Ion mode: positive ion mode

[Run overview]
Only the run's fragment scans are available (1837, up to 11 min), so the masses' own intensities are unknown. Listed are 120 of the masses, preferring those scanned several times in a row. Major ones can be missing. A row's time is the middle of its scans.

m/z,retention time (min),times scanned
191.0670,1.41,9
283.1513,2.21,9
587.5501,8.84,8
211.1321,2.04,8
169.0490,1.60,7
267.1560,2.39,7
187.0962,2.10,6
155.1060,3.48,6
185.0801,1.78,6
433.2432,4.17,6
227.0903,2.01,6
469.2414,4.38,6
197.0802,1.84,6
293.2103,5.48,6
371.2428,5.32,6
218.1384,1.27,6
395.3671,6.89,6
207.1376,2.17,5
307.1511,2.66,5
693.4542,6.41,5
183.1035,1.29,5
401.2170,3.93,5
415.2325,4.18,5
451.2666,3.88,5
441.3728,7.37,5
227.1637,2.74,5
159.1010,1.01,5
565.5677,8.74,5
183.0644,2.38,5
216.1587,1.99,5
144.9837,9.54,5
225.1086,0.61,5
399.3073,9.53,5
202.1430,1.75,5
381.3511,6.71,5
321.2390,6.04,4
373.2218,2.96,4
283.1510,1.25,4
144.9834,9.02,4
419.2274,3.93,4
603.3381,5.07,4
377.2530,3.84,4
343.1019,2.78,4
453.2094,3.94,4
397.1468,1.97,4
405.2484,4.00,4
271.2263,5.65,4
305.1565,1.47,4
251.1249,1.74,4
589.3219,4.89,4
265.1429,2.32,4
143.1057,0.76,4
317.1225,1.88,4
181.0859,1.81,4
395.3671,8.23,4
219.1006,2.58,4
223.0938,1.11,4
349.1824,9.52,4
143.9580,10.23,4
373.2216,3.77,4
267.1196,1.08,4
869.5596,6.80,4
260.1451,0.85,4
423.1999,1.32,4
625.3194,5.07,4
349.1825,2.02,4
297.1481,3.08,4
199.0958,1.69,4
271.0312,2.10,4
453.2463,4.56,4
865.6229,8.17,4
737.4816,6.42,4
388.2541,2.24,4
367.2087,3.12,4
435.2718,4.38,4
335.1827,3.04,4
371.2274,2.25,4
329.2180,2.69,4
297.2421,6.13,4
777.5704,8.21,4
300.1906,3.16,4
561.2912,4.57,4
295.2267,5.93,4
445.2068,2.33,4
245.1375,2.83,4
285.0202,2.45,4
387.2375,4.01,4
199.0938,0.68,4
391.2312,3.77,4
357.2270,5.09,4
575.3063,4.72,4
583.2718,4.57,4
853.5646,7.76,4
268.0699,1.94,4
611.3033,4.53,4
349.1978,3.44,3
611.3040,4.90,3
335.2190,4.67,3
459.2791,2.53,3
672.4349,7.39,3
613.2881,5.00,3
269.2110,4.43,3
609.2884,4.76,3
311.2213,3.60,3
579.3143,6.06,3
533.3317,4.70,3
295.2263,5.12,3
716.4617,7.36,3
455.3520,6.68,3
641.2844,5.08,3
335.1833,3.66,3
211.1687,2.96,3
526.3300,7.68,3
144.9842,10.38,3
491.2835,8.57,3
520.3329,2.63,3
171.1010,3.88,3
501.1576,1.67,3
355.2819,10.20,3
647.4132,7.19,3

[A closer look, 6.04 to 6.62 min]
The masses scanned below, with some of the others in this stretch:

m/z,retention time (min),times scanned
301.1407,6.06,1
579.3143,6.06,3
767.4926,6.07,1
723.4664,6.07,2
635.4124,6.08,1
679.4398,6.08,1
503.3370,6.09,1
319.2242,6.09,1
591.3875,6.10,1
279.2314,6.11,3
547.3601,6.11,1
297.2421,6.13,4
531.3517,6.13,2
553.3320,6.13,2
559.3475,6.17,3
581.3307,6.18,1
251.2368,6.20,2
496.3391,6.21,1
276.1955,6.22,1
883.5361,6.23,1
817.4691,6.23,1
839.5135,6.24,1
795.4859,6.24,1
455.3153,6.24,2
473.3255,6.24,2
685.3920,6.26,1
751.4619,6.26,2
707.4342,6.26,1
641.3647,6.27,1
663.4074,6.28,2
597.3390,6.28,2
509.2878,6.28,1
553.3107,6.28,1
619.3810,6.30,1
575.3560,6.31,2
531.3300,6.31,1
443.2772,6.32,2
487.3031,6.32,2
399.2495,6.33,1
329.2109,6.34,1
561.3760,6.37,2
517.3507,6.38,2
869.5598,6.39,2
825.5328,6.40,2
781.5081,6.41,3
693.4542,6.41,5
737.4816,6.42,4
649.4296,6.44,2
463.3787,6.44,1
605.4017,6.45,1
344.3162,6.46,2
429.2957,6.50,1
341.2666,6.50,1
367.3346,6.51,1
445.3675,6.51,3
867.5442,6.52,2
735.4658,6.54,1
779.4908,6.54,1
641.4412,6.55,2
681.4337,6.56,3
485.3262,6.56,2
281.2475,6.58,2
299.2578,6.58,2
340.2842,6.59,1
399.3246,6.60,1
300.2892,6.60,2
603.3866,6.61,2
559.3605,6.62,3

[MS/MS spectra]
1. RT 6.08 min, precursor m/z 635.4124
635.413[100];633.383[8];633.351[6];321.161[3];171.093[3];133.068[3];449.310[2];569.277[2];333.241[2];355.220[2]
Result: No confident match or formula.

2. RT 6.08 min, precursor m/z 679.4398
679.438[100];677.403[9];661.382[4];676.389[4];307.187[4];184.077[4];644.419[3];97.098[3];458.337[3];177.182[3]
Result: No confident match or formula.

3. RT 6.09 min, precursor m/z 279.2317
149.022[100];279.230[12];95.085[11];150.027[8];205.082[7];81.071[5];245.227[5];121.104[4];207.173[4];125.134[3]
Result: Composition C18H31O2+; not identified further. This scan alone may not settle the call. Some main peaks are unassigned, so the spectrum may be mixed.

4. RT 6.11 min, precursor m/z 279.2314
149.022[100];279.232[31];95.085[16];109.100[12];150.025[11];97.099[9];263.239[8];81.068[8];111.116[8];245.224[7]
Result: Tentative composition C18H31O2+. Some main peaks are unassigned, so the spectrum may be mixed.

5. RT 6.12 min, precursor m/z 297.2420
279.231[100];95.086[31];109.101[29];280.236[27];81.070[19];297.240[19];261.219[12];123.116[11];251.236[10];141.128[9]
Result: Composition C18H33O3+; not identified further.
Assigned peaks: m/z 81.070 C6H9+ | m/z 95.086 C7H11+ | m/z 109.101 C8H13+ | m/z 123.116 C9H15+ | m/z 141.128 C9H17O+ | m/z 251.236 C17H31O+ (CH2O2 lost) | m/z 279.231 C18H31O2+ (H2O lost) | m/z 297.240 C18H33O3+ precursor

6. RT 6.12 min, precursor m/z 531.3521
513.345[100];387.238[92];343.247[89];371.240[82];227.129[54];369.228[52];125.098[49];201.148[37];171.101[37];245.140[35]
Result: Unknown.

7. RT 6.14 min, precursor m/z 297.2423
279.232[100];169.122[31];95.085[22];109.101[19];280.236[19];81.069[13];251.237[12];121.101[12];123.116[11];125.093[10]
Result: Composition C18H33O3+; not identified further.
Assigned peaks: m/z 81.069 C6H9+ | m/z 95.085 C7H11+ | m/z 109.101 C8H13+ | m/z 121.101 C9H13+ | m/z 123.116 C9H15+ | m/z 169.122 C10H17O2+ | m/z 251.237 C17H31O+ (CH2O2 lost) | m/z 279.232 C18H31O2+ (H2O lost)

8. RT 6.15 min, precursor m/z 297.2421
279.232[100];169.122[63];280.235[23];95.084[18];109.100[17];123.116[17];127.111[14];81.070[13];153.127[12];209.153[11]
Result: Composition C18H33O3+; not identified further.
Assigned peaks: m/z 81.070 C6H9+ | m/z 109.100 C8H13+ | m/z 123.116 C9H15+ | m/z 127.111 C8H15O+ | m/z 153.127 C10H17O+ | m/z 169.122 C10H17O2+ | m/z 209.153 C13H21O2+ (C5H12O lost) | m/z 279.232 C18H31O2+ (H2O lost)

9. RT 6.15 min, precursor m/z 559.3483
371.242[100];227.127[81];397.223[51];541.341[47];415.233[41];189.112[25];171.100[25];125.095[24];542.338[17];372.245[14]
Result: Tentative composition C29H51O10+.
Assigned peaks: m/z 189.112 C9H17O4+ | m/z 227.127 C12H19O4+ | m/z 371.242 C20H35O6+ | m/z 397.223 C21H33O7+ | m/z 415.233 C21H35O8+

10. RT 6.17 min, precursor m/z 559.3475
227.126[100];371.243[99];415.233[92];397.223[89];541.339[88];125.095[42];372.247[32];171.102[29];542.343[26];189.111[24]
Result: Tentative composition C29H51O10+.
Assigned peaks: m/z 125.095 C8H13O+ | m/z 171.102 C9H15O3+ | m/z 189.111 C9H17O4+ | m/z 371.243 C20H35O6+ | m/z 397.223 C21H33O7+ | m/z 415.233 C21H35O8+

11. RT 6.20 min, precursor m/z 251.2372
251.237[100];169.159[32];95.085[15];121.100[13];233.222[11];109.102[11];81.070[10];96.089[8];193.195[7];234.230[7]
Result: Composition C17H31O+; not identified further.
Assigned peaks: m/z 81.070 C6H9+ | m/z 95.085 C7H11+ | m/z 109.102 C8H13+ | m/z 121.100 C9H13+ | m/z 169.159 C11H21O+ (C6H10 lost) | m/z 193.195 C14H25+ (C3H6O lost) | m/z 251.237 C17H31O+ precursor

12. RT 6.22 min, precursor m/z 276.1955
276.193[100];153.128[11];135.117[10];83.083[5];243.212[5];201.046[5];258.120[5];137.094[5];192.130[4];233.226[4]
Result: Small ions: 153.128 C10H17O+, 135.117 C10H15+.

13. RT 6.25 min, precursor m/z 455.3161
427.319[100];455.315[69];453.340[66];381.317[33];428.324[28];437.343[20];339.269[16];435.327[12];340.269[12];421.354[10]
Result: Tentative composition C29H43O4+.

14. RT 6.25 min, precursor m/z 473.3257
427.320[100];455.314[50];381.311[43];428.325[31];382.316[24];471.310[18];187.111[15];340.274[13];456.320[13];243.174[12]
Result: Tentative composition C29H45O5+. This scan alone may not settle the call.
Assigned peaks: m/z 187.111 C13H15O+ | m/z 243.174 C17H23O+ | m/z 340.274 C24H36O+• | m/z 427.320 C28H43O3+ (CH2O2 lost) | m/z 455.314 C29H43O4+ (H2O lost)

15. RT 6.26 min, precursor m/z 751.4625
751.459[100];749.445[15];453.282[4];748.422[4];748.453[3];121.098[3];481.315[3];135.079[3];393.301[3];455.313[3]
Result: No annotation.

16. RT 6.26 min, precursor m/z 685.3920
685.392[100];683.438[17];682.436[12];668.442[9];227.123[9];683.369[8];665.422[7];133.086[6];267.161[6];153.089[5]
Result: Tentative composition C37H58NaO10+.

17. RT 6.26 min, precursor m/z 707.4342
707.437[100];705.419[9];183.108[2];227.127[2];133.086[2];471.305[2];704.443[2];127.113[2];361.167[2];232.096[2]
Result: Small ions: 133.086 C6H13O3+.

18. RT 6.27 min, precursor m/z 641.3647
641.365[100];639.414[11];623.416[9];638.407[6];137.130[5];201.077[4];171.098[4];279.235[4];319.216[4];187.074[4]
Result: Unknown.

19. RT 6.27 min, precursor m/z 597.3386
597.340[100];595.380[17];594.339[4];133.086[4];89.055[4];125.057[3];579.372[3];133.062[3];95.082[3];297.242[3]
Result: Small ions: 133.086 C6H13O3+.

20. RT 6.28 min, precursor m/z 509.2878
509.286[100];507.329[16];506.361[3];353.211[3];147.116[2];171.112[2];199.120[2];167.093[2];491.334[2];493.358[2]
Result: Small ions: 167.093 C7H11N4O+, 147.116 C11H15+.

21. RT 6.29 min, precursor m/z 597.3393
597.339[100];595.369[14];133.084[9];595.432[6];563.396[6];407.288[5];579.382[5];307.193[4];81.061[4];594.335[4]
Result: Unknown.

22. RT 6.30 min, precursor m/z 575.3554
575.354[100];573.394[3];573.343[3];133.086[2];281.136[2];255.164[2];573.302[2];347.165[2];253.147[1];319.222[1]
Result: Small ions: 133.086 C6H13O3+.

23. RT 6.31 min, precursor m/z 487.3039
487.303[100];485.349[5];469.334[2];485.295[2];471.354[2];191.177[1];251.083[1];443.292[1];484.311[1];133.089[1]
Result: Tentative composition C27H44NaO6+. This scan alone may not settle the call.

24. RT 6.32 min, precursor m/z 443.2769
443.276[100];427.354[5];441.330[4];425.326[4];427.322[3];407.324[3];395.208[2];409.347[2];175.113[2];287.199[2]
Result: No annotation.

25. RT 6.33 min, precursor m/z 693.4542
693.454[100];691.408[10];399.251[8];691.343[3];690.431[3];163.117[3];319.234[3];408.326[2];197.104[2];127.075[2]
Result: Small ions: 127.075 C7H11O2+.

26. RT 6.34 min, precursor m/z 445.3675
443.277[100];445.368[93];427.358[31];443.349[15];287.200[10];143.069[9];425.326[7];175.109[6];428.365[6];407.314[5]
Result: Tentative composition C29H49O3+.

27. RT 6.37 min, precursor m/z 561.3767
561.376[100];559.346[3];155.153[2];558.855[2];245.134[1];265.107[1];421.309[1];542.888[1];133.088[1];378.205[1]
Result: Small ions: 155.153 C9H19N2+.

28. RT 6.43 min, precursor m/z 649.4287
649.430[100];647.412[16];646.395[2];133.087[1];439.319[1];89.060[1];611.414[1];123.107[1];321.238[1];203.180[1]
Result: Small ions: 89.060 C4H9O2+.

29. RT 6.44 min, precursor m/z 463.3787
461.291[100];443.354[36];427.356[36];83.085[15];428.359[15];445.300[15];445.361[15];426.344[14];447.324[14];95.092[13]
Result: Tentative composition C29H51O4+. Some main peaks are unassigned, so the spectrum may be mixed.

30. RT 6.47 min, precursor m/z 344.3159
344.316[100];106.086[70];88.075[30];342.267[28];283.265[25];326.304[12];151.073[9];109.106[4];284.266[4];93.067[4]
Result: Composition C20H42NO3+; not identified further. This scan alone may not settle the call.
Assigned peaks: m/z 88.075 C4H10NO+ | m/z 106.086 C4H12NO2+ | m/z 326.304 C20H40NO2+ (H2O lost) | m/z 344.316 C20H42NO3+ precursor
Candidates for C20H41NO3 [M+H]+, with the chance of each: N,N-bis(2-hydroxyethyl)hexadecanamide, CCCCCCCCCCCCCCCC(=O)N(CCO)CCO, p=0.18 | not listed, p=0.82

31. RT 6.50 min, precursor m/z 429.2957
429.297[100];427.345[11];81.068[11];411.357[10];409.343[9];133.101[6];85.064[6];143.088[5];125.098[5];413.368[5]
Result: Small ions: 133.101 C10H13+.

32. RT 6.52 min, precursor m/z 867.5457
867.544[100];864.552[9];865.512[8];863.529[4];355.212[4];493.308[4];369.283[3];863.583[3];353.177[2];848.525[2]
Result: No annotation.

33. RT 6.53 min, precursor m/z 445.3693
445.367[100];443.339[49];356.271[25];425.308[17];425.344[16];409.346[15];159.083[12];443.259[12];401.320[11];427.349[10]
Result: Tentative composition C29H49O3+. This scan alone may not settle the call.

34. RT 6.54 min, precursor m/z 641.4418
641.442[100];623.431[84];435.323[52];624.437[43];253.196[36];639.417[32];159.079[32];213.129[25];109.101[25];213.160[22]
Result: Tentative composition C39H61O7+.

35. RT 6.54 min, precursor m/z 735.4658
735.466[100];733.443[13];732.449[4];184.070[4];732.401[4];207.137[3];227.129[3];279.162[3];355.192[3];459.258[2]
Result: Unknown.

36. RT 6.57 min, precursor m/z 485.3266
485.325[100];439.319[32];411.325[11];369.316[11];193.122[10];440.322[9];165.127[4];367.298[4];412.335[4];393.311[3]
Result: Ion C30H45O5+, likely [M+H]+ of C30H44O5; structure open.
Assigned peaks: m/z 165.127 C11H17O+ | m/z 193.122 C12H17O2+ | m/z 367.298 C26H39O+ | m/z 369.316 C26H41O+ | m/z 411.325 C28H43O2+ (C2H2O3 lost) | m/z 439.319 C29H43O3+ (CH2O2 lost) | m/z 485.325 C30H45O5+ precursor
Candidates for C30H44O5 [M+H]+, with the chance of each: CC1(C(=O)O)CCC2(C)CCC3(C)C(=CC(=O)C4C5(C)CCCC(C)(C(=O)O)C5CCC43C)C2C1, p=0.10 | C=C(C)C1CCC2(C(=O)O)CCC3(C)C(CCC4C5(C)CC(=O)OC(=O)C(C)(C)C5CCC43C)C12, p=0.06 | not listed, p=0.84

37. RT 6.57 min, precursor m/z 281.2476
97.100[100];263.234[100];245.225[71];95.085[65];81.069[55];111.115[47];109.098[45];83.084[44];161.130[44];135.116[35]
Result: Composition C18H33O2+; not identified further. This scan alone may not settle the call.

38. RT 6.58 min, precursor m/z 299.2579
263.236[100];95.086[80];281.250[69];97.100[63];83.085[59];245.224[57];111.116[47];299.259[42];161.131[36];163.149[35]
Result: Composition C18H35O3+; not identified further.

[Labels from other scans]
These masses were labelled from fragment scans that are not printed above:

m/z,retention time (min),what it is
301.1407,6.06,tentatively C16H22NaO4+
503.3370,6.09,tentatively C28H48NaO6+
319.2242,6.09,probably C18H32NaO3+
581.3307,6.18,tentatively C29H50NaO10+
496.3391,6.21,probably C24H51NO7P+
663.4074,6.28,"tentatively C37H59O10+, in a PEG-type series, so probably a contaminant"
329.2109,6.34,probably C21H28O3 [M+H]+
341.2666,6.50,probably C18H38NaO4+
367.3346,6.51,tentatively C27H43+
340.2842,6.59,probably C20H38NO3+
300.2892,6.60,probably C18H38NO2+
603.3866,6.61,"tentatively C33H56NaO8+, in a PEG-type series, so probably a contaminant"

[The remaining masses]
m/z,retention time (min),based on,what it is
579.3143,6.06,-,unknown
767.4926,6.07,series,"likely a PEG-type polymer or detergent, one of a series with steps of C2H4O"
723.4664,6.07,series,"likely a PEG-type polymer or detergent, one of a series with steps of C2H4O"
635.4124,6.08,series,"likely a PEG-type polymer or detergent, one of a series with steps of C2H4O"
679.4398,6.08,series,"likely a PEG-type polymer or detergent, one of a series with steps of C2H4O"
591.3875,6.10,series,"likely a PEG-type polymer or detergent, one of a series with steps of C2H4O"
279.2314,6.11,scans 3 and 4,probably C18H31O2+ (the spectrum may be mixed)
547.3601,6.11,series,"likely a PEG-type polymer or detergent, one of a series with steps of C2H4O"
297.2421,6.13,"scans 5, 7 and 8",C18H33O3+
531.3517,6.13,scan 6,unknown
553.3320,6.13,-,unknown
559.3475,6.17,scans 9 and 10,tentatively C29H51O10+
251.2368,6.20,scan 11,C17H31O+
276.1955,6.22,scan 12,unknown
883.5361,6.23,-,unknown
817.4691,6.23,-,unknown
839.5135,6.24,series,"likely a PEG-type polymer or detergent, one of a series with steps of C2H4O"
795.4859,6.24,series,"likely a PEG-type polymer or detergent, one of a series with steps of C2H4O"
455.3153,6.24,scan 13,tentatively C29H43O4+
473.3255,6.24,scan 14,"tentatively C29H45O5+, in a PEG-type series, so probably a contaminant"
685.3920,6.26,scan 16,tentatively C37H58NaO10+
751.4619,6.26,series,"likely a PEG-type polymer or detergent, one of a series with steps of C2H4O"
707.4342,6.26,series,"likely a PEG-type polymer or detergent, one of a series with steps of C2H4O"
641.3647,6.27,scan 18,unknown
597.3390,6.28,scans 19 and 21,unknown
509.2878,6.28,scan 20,unknown
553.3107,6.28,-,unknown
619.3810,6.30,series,"likely a PEG-type polymer or detergent, one of a series with steps of C2H4O"
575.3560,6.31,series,"likely a PEG-type polymer or detergent, one of a series with steps of C2H4O"
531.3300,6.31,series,"likely a PEG-type polymer or detergent, one of a series with steps of C2H4O"
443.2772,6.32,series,"likely a PEG-type polymer or detergent, one of a series with steps of C2H4O"
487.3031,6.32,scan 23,"tentatively C27H44NaO6+, in a PEG-type series, so probably a contaminant"
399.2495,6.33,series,"likely a PEG-type polymer or detergent, one of a series with steps of C2H4O"
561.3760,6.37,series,"likely a PEG-type polymer or detergent, one of a series with steps of C2H4O"
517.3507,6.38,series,"likely a PEG-type polymer or detergent, one of a series with steps of C2H4O"
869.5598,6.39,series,"likely a PEG-type polymer or detergent, one of a series with steps of C2H4O"
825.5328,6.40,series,"likely a PEG-type polymer or detergent, one of a series with steps of C2H4O"
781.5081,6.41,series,"likely a PEG-type polymer or detergent, one of a series with steps of C2H4O"
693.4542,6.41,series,"likely a PEG-type polymer or detergent, one of a series with steps of C2H4O"
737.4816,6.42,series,"likely a PEG-type polymer or detergent, one of a series with steps of C2H4O"
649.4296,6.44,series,"likely a PEG-type polymer or detergent, one of a series with steps of C2H4O"
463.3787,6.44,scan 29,tentatively C29H51O4+ (the spectrum may be mixed)
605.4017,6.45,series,"likely a PEG-type polymer or detergent, one of a series with steps of C2H4O"
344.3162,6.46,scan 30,probably C20H42NO3+
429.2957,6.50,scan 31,unknown
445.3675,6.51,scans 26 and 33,tentatively C29H49O3+
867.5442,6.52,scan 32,unknown
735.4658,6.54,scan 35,unknown
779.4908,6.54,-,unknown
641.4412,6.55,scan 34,tentatively C39H61O7+
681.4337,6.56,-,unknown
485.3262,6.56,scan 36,probably C30H44O5 [M+H]+
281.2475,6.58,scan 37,probably C18H33O2+
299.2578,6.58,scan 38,probably C18H35O3+
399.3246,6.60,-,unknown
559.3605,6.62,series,"likely a PEG-type polymer or detergent, one of a series with steps of C2H4O"